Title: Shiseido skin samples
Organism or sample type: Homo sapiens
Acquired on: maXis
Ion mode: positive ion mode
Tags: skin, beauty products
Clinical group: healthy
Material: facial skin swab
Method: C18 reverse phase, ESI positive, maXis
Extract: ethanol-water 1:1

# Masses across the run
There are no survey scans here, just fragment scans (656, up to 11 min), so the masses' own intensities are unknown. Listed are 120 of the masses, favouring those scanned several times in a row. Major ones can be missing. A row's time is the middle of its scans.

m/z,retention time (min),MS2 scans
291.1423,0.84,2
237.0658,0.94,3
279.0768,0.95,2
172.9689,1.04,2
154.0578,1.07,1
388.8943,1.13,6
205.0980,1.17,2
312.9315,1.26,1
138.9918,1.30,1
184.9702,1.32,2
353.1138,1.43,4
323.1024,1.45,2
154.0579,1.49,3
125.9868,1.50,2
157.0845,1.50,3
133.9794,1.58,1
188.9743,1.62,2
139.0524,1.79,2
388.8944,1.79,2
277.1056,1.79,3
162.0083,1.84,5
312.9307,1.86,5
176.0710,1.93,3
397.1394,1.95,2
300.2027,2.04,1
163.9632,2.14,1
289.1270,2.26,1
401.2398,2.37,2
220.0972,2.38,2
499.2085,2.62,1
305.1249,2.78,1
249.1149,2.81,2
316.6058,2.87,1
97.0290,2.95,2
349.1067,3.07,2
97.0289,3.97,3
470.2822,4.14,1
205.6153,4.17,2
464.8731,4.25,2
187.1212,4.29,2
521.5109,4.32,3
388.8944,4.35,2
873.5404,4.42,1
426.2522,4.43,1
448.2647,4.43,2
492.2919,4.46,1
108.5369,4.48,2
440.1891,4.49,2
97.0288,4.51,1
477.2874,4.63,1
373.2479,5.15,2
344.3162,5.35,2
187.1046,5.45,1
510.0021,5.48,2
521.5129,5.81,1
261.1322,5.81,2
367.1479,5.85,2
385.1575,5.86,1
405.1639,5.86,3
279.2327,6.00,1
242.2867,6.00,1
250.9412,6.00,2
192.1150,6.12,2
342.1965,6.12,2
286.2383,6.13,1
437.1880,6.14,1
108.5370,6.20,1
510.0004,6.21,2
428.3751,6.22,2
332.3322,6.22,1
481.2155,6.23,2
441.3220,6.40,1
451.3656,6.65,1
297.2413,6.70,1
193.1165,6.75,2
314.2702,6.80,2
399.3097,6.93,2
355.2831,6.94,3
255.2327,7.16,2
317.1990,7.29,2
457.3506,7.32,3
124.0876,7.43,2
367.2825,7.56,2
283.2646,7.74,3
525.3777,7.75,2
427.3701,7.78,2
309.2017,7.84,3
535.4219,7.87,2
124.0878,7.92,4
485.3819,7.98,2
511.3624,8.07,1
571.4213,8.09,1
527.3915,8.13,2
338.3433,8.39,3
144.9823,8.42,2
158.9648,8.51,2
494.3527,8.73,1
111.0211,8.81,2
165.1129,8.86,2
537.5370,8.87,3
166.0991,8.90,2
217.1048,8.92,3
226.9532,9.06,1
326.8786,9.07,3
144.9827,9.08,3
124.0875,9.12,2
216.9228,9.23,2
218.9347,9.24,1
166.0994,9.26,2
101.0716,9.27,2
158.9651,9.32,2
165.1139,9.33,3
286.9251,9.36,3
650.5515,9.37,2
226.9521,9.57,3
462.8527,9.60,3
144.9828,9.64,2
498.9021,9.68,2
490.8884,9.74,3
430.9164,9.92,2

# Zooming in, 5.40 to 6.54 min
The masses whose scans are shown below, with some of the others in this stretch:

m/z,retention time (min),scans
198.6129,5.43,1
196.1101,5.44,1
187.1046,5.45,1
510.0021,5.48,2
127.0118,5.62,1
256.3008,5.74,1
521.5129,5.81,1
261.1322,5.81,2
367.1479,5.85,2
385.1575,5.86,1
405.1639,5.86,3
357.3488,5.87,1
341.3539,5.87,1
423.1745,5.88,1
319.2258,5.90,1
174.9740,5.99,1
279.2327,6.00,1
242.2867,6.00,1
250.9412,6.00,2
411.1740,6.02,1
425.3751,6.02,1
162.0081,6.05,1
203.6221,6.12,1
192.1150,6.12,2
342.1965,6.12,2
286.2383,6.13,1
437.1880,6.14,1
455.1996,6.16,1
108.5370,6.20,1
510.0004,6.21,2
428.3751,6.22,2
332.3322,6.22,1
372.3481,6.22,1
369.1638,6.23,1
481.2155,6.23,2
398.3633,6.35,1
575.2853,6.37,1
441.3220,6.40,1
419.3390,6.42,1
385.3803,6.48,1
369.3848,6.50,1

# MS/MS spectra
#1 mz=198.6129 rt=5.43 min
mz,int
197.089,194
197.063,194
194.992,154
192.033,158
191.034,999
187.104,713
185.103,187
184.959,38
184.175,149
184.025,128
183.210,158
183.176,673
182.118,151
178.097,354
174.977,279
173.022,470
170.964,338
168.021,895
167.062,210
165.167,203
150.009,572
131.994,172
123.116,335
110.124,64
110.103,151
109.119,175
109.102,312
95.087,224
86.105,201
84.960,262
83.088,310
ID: Formula: undetermined. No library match.

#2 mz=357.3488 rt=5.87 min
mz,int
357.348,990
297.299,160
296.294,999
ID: Ion C21H45N2O2+, likely [M+H]+ of C21H44N2O2; structure open. A better scan would help confirm this.
Fragment ions: 296.294: C19H38NO+ (C2H7NO lost) | 357.348: C21H45N2O2+ precursor
Possible structures for C21H44N2O2 [M+H]+ (probability): 3-(hexadecanoylamino)-N,N-dimethylpropan-1-amine oxide, CCCCCCCCCCCCCCCC(=O)NCCC[N+](C)(C)[O-] 0.39 | other 0.61

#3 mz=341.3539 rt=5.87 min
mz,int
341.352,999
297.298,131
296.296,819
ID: Ion C21H45N2O+, likely [M+H]+ of C21H44N2O; structure open. Likely class: Fatty Acyls. A better scan would help confirm this.
Fragment ions: 296.296: C19H38NO+ (C2H7N lost) | 341.352: C21H45N2O+ precursor
Possible structures for C21H44N2O [M+H]+ (probability): N-[3-(dimethylamino)propyl]hexadecanamide, CCCCCCCCCCCCCCCC(=O)NCCCN(C)C 0.36 | N-[2-(dimethylamino)ethyl]heptadecanamide, CCCCCCCCCCCCCCCCC(=O)NCCN(C)C 0.04 | other 0.60

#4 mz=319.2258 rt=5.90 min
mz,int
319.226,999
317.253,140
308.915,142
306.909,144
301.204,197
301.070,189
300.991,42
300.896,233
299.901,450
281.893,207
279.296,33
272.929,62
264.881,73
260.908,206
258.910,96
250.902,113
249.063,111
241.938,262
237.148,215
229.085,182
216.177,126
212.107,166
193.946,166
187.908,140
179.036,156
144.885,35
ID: Ion formula probably C20H31O3+. A better scan would help confirm this. Much of the strong signal is not assigned to this ion.

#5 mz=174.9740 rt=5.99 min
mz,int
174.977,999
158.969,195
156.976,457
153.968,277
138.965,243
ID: Reads as inorganic or metal-containing ion. A better scan would help confirm this.

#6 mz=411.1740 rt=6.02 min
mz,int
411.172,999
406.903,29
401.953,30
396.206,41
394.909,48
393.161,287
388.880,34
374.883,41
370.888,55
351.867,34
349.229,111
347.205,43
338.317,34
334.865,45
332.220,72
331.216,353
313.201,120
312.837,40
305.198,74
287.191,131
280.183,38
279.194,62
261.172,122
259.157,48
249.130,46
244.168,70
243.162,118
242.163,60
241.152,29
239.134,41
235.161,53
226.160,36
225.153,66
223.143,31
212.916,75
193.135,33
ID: Precursor loses H2O to 393.161, SO3 to 331.216. Ranked ion formulas (unconfirmed): C23H27N2O3S+ 0.21. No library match.

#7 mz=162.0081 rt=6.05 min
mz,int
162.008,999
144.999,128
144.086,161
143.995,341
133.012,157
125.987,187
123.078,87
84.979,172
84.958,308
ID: Reads as inorganic or metal-containing ion. A better scan would help confirm this.

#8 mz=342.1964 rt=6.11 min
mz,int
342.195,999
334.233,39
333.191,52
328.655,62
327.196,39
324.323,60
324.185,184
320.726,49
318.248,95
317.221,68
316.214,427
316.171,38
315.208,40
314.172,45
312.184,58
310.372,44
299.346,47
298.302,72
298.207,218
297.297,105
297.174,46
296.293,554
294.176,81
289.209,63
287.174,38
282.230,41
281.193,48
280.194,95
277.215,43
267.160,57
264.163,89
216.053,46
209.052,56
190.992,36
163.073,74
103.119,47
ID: Precursor loses H2O to 324.185, CH2O to 312.184, CO2 to 298.207. Formula: undetermined. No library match.

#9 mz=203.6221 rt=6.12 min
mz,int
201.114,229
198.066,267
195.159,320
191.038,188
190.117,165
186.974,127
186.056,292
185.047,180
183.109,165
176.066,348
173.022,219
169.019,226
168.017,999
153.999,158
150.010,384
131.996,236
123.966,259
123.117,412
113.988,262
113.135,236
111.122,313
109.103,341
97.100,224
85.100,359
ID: Formula: undetermined. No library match.

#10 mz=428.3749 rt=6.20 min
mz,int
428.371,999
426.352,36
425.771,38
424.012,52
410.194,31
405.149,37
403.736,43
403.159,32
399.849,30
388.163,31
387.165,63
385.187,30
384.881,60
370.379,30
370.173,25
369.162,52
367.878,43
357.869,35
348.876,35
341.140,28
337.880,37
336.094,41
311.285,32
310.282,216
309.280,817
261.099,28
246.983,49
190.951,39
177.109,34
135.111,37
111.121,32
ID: Ion formula probably C25H50NO4+.
Fragment ions: 309.280: C20H37O2+ (C5H13NO2 lost) | 428.371: C25H50NO4+ precursor

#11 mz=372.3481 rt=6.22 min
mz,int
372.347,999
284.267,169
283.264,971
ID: Likely 2-hexadecanoyloxyethyl-(2-hydroxyethyl)-dimethylazanium, CCCCCCCCCCCCCCCC(=O)OCC[N+](C)(C)CCO or a close isomer (C22H46NO3, [M]+).
Fragment ions: 283.264: C18H35O2+ (C4H11NO lost) | 372.347: C22H46NO3+ precursor

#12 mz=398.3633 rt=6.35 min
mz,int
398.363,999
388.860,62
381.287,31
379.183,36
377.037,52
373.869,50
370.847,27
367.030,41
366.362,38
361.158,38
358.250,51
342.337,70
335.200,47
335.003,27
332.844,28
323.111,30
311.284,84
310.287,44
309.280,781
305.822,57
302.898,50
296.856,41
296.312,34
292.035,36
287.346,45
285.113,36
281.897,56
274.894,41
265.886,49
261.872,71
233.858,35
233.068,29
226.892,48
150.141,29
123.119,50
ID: Ion formula probably C24H48NO3+.
Fragment ions: 309.280: C20H37O2+ (C4H11NO lost) | 342.337: C21H44NO2+ (C3H4O lost) | 398.363: C24H48NO3+ precursor

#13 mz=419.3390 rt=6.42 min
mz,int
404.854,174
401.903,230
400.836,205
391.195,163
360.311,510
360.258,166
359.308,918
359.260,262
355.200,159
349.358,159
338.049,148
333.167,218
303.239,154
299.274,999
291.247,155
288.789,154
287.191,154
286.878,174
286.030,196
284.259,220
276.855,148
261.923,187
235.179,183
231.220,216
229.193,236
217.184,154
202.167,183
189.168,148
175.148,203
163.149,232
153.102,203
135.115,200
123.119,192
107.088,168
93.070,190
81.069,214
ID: Ranked ion formulas (unconfirmed): C24H43N4O2+ 0.09. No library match.

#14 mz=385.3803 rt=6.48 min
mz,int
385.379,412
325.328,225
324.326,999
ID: Ion C23H49N2O2+, likely [M+H]+ of C23H48N2O2; structure open.
Fragment ions: 324.326: C21H42NO+ (C2H7NO lost) | 385.379: C23H49N2O2+ precursor
Possible structures for C23H48N2O2 [M+H]+ (probability): N,N-dimethyl-3-(octadecanoylamino)propan-1-amine oxide, CCCCCCCCCCCCCCCCCC(=O)NCCC[N+](C)(C)[O-] 0.49 | other 0.51

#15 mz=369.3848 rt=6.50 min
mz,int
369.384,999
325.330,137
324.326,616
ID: Likely Stearamidopropyl dimethylamine, CCCCCCCCCCCCCCCCCC(=O)NCCCN(C)C or a close isomer (C23H48N2O, [M+H]+). Likely class: Fatty Acyls.
Fragment ions: 324.326: C21H42NO+ (C2H7N lost) | 369.384: C23H49N2O+ precursor

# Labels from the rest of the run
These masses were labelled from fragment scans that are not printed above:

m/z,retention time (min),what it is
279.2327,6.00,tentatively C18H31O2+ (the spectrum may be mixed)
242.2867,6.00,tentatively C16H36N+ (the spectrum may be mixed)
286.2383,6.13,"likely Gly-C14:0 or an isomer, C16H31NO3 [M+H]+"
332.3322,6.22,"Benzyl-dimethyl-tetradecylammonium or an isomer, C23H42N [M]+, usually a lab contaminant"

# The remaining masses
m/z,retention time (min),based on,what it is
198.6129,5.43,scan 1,unassigned
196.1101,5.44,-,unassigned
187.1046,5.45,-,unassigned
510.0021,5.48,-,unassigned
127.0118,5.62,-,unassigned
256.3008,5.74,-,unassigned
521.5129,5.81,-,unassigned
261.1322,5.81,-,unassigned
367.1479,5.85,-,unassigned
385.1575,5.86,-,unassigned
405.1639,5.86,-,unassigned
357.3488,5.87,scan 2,probably C21H44N2O2 [M+H]+
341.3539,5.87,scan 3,probably C21H44N2O [M+H]+
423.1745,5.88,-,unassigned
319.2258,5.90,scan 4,tentatively C20H31O3+ (the spectrum may be mixed)
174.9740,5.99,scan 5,probably an inorganic or metal-containing ion
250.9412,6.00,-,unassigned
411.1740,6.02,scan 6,unassigned
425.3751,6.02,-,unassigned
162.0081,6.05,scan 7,probably an inorganic or metal-containing ion
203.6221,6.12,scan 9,unassigned
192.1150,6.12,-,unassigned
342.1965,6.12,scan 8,unassigned
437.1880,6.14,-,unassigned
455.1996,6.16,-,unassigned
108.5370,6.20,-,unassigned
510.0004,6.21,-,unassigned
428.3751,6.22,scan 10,tentatively C25H50NO4+
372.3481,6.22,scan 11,"likely 2-hexadecanoyloxyethyl-(2-hydroxyethyl)-dimethylazanium or an isomer, C22H46NO3 [M]+"
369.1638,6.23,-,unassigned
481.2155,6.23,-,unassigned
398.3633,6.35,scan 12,tentatively C24H48NO3+
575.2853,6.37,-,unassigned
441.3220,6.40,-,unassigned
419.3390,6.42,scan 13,unassigned
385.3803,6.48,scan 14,probably C23H48N2O2 [M+H]+
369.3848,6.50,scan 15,"likely Stearamidopropyl dimethylamine or an isomer, C23H48N2O [M+H]+, usually a lab contaminant"